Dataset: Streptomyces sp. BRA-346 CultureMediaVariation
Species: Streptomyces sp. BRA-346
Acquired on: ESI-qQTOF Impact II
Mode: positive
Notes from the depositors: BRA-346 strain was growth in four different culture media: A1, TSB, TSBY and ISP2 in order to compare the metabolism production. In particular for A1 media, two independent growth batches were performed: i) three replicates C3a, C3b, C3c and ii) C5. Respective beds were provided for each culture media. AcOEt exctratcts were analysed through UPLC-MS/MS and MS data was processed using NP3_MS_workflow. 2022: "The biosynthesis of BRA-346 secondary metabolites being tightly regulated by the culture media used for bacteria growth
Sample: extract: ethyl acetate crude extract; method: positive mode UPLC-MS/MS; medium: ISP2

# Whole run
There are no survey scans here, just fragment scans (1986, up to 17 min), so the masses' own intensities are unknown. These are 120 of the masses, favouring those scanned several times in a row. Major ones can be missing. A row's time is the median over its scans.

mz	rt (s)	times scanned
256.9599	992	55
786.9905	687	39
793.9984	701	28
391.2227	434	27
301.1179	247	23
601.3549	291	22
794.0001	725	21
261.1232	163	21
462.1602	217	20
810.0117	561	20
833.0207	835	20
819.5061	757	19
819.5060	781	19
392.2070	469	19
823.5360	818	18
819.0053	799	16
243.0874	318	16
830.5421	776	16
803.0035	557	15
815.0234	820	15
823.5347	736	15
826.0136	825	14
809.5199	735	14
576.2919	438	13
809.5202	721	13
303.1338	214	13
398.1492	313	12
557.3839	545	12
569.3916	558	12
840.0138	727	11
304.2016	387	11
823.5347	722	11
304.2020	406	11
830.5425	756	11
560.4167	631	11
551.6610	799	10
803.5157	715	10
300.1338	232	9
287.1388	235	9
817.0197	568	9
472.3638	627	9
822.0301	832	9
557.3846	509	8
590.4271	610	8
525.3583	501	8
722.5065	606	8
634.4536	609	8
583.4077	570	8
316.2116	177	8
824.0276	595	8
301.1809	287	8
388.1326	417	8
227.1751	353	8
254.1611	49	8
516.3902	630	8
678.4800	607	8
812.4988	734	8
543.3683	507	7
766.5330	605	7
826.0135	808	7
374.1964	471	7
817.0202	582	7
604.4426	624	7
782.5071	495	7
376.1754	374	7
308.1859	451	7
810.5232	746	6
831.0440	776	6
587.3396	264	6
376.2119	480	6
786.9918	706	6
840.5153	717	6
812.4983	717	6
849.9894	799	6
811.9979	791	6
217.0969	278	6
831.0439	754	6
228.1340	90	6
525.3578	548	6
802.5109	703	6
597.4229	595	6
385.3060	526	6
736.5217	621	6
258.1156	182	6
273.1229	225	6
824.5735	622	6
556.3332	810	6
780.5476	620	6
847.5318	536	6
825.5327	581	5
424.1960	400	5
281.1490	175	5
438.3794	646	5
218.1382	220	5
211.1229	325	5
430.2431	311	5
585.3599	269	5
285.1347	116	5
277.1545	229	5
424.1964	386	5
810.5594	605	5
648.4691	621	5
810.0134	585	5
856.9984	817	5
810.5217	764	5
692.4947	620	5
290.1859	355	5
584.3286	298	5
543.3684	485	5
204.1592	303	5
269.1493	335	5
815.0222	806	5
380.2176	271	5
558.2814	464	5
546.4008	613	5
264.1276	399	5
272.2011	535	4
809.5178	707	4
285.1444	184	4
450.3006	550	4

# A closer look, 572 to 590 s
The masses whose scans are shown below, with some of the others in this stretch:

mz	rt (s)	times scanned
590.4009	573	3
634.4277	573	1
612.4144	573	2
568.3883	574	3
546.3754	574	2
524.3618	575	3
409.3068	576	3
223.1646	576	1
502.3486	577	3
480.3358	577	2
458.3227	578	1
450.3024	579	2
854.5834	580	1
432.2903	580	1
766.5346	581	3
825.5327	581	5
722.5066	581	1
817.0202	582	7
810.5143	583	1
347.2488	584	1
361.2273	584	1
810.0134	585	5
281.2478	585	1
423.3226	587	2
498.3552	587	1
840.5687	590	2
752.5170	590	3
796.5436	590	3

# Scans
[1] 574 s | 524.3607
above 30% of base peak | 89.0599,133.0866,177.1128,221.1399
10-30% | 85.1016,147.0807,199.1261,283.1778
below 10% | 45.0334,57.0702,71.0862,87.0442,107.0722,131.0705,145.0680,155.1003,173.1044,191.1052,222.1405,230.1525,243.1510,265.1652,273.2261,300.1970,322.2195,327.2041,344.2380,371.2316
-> By mass alone: 133.0866 C6H13O3+, 89.0599 C4H9O2+, 87.0442 C4H7O2+, 85.1016 C6H13+, 71.0862 C5H11+, 57.0702 C4H9+, 45.0334 C2H5O+. Commonly read as 133.0866 (polyethylene glycol unit), 89.0599 (polyethylene glycol unit), though other structures fit. No formula scored well. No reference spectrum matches.

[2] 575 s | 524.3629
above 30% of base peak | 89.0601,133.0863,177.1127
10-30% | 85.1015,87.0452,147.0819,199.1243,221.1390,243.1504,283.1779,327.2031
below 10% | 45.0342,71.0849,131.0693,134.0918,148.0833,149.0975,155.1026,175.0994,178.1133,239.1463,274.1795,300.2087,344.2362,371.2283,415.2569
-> By mass alone: 133.0863 C6H13O3+, 89.0601 C4H9O2+, 85.1015 C6H13+, 71.0849 C5H11+, 45.0342 C2H5O+. Commonly read as 133.0863 (polyethylene glycol unit), 89.0601 (polyethylene glycol unit), though other structures fit. No formula scored well. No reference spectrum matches.

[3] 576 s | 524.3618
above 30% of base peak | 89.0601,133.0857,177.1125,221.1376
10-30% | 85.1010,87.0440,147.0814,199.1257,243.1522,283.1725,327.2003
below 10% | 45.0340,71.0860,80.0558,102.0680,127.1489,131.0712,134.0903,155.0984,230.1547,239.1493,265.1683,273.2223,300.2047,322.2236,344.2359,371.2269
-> By mass alone: 131.0712 C6H11O3+, 127.1489 C9H19+, 89.0601 C4H9O2+, 87.0440 C4H7O2+, 85.1010 C6H13+, 71.0860 C5H11+, 45.0340 C2H5O+. Commonly read as 89.0601 (polyethylene glycol unit), though other structures fit. No formula scored well. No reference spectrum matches.

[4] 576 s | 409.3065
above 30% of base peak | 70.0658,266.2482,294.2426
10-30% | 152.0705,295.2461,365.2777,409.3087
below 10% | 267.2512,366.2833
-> C23H41N2O4+; most likely C23H40N2O4 as [M+H]+. No structure assigned. Estimated probability 0.85.
Possible structures for C23H40N2O4 [M+H]+ (probability): 11% CCCCCCCCCCCCC(=O)N1CCCC1C(=O)N1CCCC1C(=O)O (in silico) | 7% CCC(C)CCCCCCCCC(=O)N1CCCC1C(=O)N1CCCC1C(=O)O (in silico) | 82% none of these
Peak formulas, by exact mass: 70.0658 C4H8N+ | 152.0705 C8H10NO2+ | 266.2482 C17H32NO+ (loss of C6H9NO3) | 294.2426 C18H32NO2+ (loss of C5H9NO2) | 365.2777 C21H37N2O3+ (loss of C2H4O) | 409.3087 precursor

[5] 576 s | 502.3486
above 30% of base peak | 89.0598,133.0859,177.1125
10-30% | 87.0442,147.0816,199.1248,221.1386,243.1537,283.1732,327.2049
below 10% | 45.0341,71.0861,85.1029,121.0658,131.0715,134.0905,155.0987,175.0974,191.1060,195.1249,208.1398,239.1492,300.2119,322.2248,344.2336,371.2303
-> By mass alone: 89.0598 C4H9O2+, 87.0442 C4H7O2+, 71.0861 C5H11+, 45.0341 C2H5O+. Commonly read as 89.0598 (polyethylene glycol unit), though other structures fit. No formula scored well. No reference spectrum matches.

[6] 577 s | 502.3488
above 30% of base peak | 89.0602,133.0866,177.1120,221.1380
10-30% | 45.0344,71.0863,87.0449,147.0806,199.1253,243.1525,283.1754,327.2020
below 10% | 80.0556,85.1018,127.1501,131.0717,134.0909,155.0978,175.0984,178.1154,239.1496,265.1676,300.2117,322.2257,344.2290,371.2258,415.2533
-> By mass alone: 133.0866 C6H13O3+, 89.0602 C4H9O2+, 87.0449 C4H7O2+, 85.1018 C6H13+, 71.0863 C5H11+, 45.0344 C2H5O+. Commonly read as 133.0866 (polyethylene glycol unit), 89.0602 (polyethylene glycol unit), though other structures fit. No formula scored well. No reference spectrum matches.

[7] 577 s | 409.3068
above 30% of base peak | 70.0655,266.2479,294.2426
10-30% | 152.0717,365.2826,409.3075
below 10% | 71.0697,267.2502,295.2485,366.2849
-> C23H41N2O4+; most likely C23H40N2O4 as [M+H]+. No structure assigned. Estimated probability 0.85.
Possible structures for C23H40N2O4 [M+H]+ (probability): 11% CCCCCCCCCCCCC(=O)N1CCCC1C(=O)N1CCCC1C(=O)O (in silico) | 7% CCC(C)CCCCCCCCC(=O)N1CCCC1C(=O)N1CCCC1C(=O)O (in silico) | 82% none of these
Peak formulas, by exact mass: 70.0655 C4H8N+ | 152.0717 C8H10NO2+ | 266.2479 C17H32NO+ (loss of C6H9NO3) | 294.2426 C18H32NO2+ (loss of C5H9NO2) | 409.3075 precursor

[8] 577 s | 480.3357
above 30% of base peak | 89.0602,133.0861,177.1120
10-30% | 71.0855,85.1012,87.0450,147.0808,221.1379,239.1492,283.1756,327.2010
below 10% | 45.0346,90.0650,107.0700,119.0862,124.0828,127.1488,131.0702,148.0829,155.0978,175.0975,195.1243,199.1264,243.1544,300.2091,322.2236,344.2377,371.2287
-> By mass alone: 127.1488 C9H19+, 107.0700 C4H11O3+, 89.0602 C4H9O2+, 87.0450 C4H7O2+, 85.1012 C6H13+, 71.0855 C5H11+. Commonly read as 89.0602 (polyethylene glycol unit), though other structures fit. No formula scored well. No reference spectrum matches.

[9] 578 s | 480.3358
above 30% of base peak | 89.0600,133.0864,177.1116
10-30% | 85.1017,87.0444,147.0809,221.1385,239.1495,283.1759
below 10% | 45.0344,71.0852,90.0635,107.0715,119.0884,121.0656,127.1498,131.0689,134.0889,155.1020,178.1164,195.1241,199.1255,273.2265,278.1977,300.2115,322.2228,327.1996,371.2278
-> By mass alone: 133.0864 C6H13O3+, 89.0600 C4H9O2+, 87.0444 C4H7O2+, 85.1017 C6H13+, 71.0852 C5H11+, 45.0344 C2H5O+. Commonly read as 133.0864 (polyethylene glycol unit), 89.0600 (polyethylene glycol unit), though other structures fit. No formula scored well. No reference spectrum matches.

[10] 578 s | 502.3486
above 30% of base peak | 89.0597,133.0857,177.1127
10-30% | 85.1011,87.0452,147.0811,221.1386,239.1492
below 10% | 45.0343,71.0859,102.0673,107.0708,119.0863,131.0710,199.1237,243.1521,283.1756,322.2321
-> By mass alone: 131.0710 C6H11O3+, 119.0863 C9H11+, 107.0708 C4H11O3+, 89.0597 C4H9O2+, 85.1011 C6H13+, 71.0859 C5H11+, 45.0343 C2H5O+. Commonly read as 89.0597 (polyethylene glycol unit), though other structures fit. No formula scored well. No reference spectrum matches.

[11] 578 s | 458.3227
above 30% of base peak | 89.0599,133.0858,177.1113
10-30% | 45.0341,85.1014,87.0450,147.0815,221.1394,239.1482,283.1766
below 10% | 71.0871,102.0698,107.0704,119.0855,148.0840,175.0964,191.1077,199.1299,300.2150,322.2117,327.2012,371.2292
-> By mass alone: 89.0599 C4H9O2+, 87.0450 C4H7O2+, 85.1014 C6H13+, 45.0341 C2H5O+. Commonly read as 89.0599 (polyethylene glycol unit), though other structures fit. Candidate ion formulas, none certain: C23H44N3O6+, score 0.14. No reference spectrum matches.

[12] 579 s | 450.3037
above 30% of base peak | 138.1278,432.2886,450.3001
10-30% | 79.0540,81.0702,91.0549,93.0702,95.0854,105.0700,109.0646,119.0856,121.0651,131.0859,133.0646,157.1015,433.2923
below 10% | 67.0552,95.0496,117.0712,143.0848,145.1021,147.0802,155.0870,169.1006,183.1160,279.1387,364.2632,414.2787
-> C29H40NO3+; most likely C29H39NO3 as [M+H]+. No structure assigned. Estimated probability 0.91.
Possible structures for C29H39NO3 [M+H]+ (probability): 24% heronamide C, CCCC=CC=CCC1CC=CC=C(C)C=CC=CC(O)C(O)C=C(C)C=CC=CC(=O)N1 | 7% heronamide B, CCCC=CC=CCC1CC2C=CC(C)=CC3C=CC(O)C(O)C3C(C)=CC=CC2C(=O)N1 | 5% CCCC=CC=CCC1C=CC=C(C)C=CC=CCC(O)C(O)C=C(C)C=CC=CC(=O)N1 | 64% none of these
Peak formulas, by exact mass: 67.0552 C5H7+ | 79.0540 C6H7+ | 81.0702 C6H9+ | 91.0549 C7H7+ | 93.0702 C7H9+ | 95.0496 C6H7O+ | 95.0854 C7H11+ | 105.0700 C8H9+ | 109.0646 C7H9O+ | 119.0856 C9H11+ | 121.0651 C8H9O+ | 131.0859 C10H11+ | 133.0646 C9H9O+ | 138.1278 C9H16N+ | 143.0848 C11H11+ | 145.1021 C11H13+ | 147.0802 C10H11O+ | 157.1015 C12H13+ | 169.1006 C13H13+ | 183.1160 C14H15+ | 279.1387 C19H19O2+ (loss of C10H21NO) | 364.2632 C25H34NO+ (loss of C4H6O2) | 414.2787 C29H36NO+ (loss of 2 H2O) | 432.2886 C29H38NO2+ (loss of H2O) | 450.3001 precursor

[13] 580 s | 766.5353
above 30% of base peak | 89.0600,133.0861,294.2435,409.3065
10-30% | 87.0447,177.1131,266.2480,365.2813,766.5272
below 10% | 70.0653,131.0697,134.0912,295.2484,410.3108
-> Best ion formula, uncertain: C39H76NO13+. A better scan would help confirm this. Estimated probability 0.79.
Peak formulas, by exact mass: 87.0447 C4H7O2+ | 89.0600 C4H9O2+ | 131.0697 C6H11O3+ | 133.0861 C6H13O3+ | 177.1131 C8H17O4+ | 266.2480 C17H32NO+ | 294.2435 C18H32NO2+ | 766.5272 precursor

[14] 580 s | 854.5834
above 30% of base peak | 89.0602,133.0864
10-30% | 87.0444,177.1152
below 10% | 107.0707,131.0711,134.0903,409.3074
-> [M+NH4]+ of C43H80O15; a weak lead is CCCCCCCCCc1ccc(OCCOCCOCCOCCOCCOCCOCCOCCOCCOCCOCCOCCOCCOCCO)cc1 or something close to it. A better scan would help confirm this. Estimated probability 0.52.
Possible structures for C43H80O15 [M+NH4]+ (probability): 27% CCCCCCCCCc1ccc(OCCOCCOCCOCCOCCOCCOCCOCCOCCOCCOCCOCCOCCOCCO)cc1 | 5% CCC(C)CCC(CC)c1ccc(OCCOCCOCCOCCOCCOCCOCCOCCOCCOCCOCCOCCOCCOCCO)cc1 | 3% CCCCCCC(C)(C)c1ccc(OCCOCCOCCOCCOCCOCCOCCOCCOCCOCCOCCOCCOCCOCCO)cc1 | 65% none of these
Peak formulas, by exact mass: 87.0444 C4H7O2+ | 89.0602 C4H9O2+ | 107.0707 C4H11O3+ | 131.0711 C6H11O3+ | 133.0864 C6H13O3+ | 177.1152 C11H15NO+•

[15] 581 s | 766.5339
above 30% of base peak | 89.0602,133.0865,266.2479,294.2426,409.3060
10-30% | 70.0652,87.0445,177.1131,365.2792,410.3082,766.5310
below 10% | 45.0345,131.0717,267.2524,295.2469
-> Best ion formula, uncertain: C39H76NO13+. A better scan would help confirm this. Estimated probability 0.83.
Peak formulas, by exact mass: 45.0345 C2H5O+ | 87.0445 C4H7O2+ | 89.0602 C4H9O2+ | 133.0865 C6H13O3+ | 177.1131 C8H17O4+ | 266.2479 C17H32NO+ | 294.2426 C18H32NO2+ | 766.5310 precursor

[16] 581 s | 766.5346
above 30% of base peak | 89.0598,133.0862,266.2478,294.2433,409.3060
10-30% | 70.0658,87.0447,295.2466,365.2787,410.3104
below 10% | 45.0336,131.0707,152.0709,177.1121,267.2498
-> Best ion formula, uncertain: C39H76NO13+. A better scan would help confirm this. Estimated probability 0.70.
Peak formulas, by exact mass: 45.0336 C2H5O+ | 87.0447 C4H7O2+ | 89.0598 C4H9O2+ | 131.0707 C6H11O3+ | 133.0862 C6H13O3+ | 152.0709 C8H10NO2+ | 177.1121 C8H17O4+ | 266.2478 C17H32NO+ | 294.2433 C18H32NO2+

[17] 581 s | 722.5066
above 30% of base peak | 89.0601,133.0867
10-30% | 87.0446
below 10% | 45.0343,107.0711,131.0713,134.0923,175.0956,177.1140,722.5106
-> C37H72NO12+; most likely C37H68O12 as [M+NH4]+. No structure assigned. Estimated probability 0.76.
Possible structures for C37H68O12 [M+NH4]+ (probability): 50% CCCCCCCCCc1ccc(OCCOCCOCCOCCOCCOCCOCCOCCOCCOCCOCCO)cc1 | 50% none of these
Peak formulas, by exact mass: 45.0343 C2H5O+ | 87.0446 C4H7O2+ | 89.0601 C4H9O2+ | 107.0711 C4H11O3+ | 131.0713 C6H11O3+ | 133.0867 C6H13O3+ | 175.0956 C8H15O4+ | 722.5106 precursor

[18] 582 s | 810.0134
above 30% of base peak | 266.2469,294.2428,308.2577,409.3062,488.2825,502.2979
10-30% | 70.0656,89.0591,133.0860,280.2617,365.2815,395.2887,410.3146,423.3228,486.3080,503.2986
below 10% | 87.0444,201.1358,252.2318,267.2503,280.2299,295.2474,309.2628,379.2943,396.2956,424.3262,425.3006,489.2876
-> By mass alone: 89.0591 C4H9O2+, 87.0444 C4H7O2+, 70.0656 C4H8N+. Commonly read as 89.0591 (polyethylene glycol unit), 70.0656 (proline immonium), though other structures fit. No formula scored well. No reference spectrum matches.

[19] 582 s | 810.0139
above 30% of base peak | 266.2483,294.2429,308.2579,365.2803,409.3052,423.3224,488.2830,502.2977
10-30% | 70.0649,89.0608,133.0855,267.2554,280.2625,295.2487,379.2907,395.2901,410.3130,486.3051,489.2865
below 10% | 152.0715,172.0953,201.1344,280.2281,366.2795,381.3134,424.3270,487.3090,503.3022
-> By mass alone: 152.0715 C8H10NO2+, 89.0608 C4H9O2+, 70.0649 C4H8N+. Commonly read as 70.0649 (proline immonium), though other structures fit. No formula scored well. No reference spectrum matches.

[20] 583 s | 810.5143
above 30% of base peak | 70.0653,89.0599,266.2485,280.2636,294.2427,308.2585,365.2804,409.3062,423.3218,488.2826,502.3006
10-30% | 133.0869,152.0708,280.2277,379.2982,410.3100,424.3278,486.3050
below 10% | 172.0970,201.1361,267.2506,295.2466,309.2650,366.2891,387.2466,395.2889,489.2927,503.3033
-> By mass alone: 133.0869 C6H13O3+, 89.0599 C4H9O2+, 70.0653 C4H8N+. Commonly read as 89.0599 (polyethylene glycol unit), 70.0653 (proline immonium), though other structures fit. No formula scored well. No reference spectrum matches.

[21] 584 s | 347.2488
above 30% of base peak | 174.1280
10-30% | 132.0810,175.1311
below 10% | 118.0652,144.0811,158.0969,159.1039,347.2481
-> The ion at 174.1280 would be the monomer if this is a proton-bound dimer. Candidate ion formulas, none certain: C24H31N2+, score 0.87. If C24H31N2+: fragment formulas: 174.1280 C12H16N+, 158.0969 C11H12N+, 144.0811 C10H10N+, 132.0810 C9H10N+, 118.0652 C8H8N+. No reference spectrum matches.

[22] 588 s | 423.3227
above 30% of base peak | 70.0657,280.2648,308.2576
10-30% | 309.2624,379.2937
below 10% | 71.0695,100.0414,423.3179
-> C24H43N2O4+; most likely C24H42N2O4 as [M+H]+. No structure assigned. Estimated probability 0.97.
Possible structures for C24H42N2O4 [M+H]+ (probability): 18% CCCCCCCCCCCCCC(=O)N1CCCC1C(=O)N1CCCC1C(=O)O (in silico) | 82% none of these
Peak formulas, by exact mass: 70.0657 C4H8N+ | 280.2648 C18H34NO+ (loss of C6H9NO3) | 308.2576 C19H34NO2+ (loss of C5H9NO2) | 379.2937 C22H39N2O3+ (loss of C2H4O) | 423.3179 precursor

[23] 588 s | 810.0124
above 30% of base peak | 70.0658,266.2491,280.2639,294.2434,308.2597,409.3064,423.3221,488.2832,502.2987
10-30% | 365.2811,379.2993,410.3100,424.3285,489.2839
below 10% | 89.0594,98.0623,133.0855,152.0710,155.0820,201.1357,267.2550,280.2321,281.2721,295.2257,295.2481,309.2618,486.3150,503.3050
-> By mass alone: 152.0710 C8H10NO2+, 70.0658 C4H8N+. Commonly read as 70.0658 (proline immonium), though other structures fit. No formula scored well. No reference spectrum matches.

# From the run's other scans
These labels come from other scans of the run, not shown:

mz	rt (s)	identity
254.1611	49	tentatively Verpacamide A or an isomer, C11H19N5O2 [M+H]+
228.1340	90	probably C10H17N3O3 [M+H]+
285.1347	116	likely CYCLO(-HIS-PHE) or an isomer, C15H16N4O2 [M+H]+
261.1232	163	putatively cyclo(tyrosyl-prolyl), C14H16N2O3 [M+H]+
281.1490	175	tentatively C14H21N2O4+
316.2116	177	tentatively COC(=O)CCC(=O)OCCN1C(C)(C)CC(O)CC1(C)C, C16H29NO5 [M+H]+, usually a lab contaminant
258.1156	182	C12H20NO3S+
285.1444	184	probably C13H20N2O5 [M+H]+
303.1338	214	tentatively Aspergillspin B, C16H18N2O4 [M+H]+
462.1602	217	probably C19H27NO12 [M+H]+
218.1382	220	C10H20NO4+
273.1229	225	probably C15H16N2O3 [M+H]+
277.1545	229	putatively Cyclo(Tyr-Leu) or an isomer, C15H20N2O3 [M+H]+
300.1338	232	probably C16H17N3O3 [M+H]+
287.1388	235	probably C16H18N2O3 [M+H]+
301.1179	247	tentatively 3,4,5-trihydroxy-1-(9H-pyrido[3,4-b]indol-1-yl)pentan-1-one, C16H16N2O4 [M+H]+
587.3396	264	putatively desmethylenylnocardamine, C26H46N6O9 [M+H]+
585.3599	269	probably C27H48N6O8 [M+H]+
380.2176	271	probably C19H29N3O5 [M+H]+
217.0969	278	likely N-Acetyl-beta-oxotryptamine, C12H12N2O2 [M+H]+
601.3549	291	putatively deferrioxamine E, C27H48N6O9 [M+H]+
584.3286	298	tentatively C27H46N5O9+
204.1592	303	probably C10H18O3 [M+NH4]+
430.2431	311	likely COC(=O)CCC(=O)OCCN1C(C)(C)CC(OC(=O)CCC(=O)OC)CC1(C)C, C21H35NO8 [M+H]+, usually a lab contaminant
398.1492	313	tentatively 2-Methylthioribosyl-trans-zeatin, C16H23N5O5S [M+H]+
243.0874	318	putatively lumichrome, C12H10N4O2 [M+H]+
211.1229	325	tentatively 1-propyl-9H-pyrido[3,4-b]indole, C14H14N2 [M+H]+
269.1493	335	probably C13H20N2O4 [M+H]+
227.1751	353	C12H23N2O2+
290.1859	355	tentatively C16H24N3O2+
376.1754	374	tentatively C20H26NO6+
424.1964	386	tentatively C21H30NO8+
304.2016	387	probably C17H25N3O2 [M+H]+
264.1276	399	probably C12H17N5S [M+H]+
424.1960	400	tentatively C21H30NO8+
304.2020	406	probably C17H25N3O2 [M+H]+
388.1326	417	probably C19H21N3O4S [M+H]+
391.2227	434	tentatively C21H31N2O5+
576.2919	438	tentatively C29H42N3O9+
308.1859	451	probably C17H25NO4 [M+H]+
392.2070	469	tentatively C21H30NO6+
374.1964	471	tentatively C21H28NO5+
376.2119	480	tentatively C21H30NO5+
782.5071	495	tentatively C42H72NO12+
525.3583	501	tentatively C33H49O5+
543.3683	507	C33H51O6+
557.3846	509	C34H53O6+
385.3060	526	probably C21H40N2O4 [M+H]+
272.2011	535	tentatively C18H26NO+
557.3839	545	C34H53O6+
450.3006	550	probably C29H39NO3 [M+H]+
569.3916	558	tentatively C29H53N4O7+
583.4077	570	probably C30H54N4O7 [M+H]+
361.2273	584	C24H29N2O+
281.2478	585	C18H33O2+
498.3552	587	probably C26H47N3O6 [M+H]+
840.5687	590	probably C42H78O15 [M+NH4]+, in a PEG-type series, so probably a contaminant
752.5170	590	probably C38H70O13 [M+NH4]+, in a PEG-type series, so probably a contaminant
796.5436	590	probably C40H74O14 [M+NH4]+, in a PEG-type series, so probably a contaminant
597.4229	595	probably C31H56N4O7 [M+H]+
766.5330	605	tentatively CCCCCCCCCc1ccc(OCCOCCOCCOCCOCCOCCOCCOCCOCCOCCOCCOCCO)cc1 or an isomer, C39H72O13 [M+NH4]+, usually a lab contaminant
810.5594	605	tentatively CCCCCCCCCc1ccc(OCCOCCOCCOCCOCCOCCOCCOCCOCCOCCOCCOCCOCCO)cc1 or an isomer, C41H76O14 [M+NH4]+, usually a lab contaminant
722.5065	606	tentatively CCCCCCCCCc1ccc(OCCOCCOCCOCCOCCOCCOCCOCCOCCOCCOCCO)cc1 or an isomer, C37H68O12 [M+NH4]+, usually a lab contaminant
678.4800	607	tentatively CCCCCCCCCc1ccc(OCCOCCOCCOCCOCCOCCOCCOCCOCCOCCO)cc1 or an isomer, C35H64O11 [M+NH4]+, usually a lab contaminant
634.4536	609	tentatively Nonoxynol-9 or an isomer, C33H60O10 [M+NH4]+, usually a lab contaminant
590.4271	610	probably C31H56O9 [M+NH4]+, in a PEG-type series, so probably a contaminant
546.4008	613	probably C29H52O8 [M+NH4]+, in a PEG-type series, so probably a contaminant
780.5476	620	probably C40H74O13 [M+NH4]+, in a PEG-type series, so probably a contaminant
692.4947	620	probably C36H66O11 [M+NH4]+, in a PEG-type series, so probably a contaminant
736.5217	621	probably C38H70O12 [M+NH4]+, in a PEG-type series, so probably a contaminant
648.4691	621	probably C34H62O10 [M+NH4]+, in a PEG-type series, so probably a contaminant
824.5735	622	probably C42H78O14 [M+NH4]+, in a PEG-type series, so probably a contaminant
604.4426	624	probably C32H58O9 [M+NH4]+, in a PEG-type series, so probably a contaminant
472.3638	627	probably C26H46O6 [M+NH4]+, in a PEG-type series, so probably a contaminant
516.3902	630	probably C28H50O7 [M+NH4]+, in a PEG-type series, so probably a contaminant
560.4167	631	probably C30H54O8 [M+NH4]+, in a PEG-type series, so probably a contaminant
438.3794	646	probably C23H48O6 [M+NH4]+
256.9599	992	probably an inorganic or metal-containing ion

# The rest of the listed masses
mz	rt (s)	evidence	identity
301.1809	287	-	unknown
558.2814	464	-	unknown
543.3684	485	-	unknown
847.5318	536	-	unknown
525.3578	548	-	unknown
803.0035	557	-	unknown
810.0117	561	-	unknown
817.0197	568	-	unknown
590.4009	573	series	probably an ethoxylated polymer, one of a series with steps of C2H4O
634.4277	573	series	probably an ethoxylated polymer, one of a series with steps of C2H4O
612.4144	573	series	probably an ethoxylated polymer, one of a series with steps of C2H4O
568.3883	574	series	probably an ethoxylated polymer, one of a series with steps of C2H4O
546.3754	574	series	probably an ethoxylated polymer, one of a series with steps of C2H4O
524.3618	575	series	probably an ethoxylated polymer, one of a series with steps of C2H4O
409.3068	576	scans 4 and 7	probably C23H40N2O4 [M+H]+
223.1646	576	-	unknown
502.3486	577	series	probably an ethoxylated polymer, one of a series with steps of C2H4O
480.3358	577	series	probably an ethoxylated polymer, one of a series with steps of C2H4O
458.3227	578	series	probably an ethoxylated polymer, one of a series with steps of C2H4O
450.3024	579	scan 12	probably C29H39NO3 [M+H]+
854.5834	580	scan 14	tentatively CCCCCCCCCc1ccc(OCCOCCOCCOCCOCCOCCOCCOCCOCCOCCOCCOCCOCCOCCO)cc1 or an isomer, C43H80O15 [M+NH4]+, usually a lab contaminant
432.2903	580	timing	probably [M+H-H2O]+ of the molecule that gives 450.3024 (C29H39NO3)
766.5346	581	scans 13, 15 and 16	tentatively C39H76NO13+, in a PEG-type series, so probably a contaminant
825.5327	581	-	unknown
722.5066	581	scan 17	probably C37H68O12 [M+NH4]+, in a PEG-type series, so probably a contaminant
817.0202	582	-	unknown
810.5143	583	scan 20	unknown
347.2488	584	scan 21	unknown
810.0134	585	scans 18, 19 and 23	unknown
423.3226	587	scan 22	probably C24H42N2O4 [M+H]+
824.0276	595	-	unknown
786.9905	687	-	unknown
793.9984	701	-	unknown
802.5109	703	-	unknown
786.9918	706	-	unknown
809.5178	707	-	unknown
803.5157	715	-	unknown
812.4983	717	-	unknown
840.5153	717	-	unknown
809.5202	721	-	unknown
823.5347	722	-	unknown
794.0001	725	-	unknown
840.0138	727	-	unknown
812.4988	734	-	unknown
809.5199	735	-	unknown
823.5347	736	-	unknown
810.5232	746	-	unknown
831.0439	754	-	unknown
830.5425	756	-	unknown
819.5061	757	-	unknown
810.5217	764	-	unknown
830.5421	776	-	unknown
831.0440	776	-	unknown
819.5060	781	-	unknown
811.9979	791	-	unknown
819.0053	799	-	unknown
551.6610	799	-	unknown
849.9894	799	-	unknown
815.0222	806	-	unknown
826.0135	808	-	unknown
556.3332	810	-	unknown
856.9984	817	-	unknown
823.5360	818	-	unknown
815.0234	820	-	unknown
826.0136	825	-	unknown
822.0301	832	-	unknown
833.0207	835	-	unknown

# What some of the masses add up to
- At 579 s, 2 masses probably come from one molecule, C29H39NO3: 450.3024 [M+H]+ and 432.2903 [M+H-H2O]+.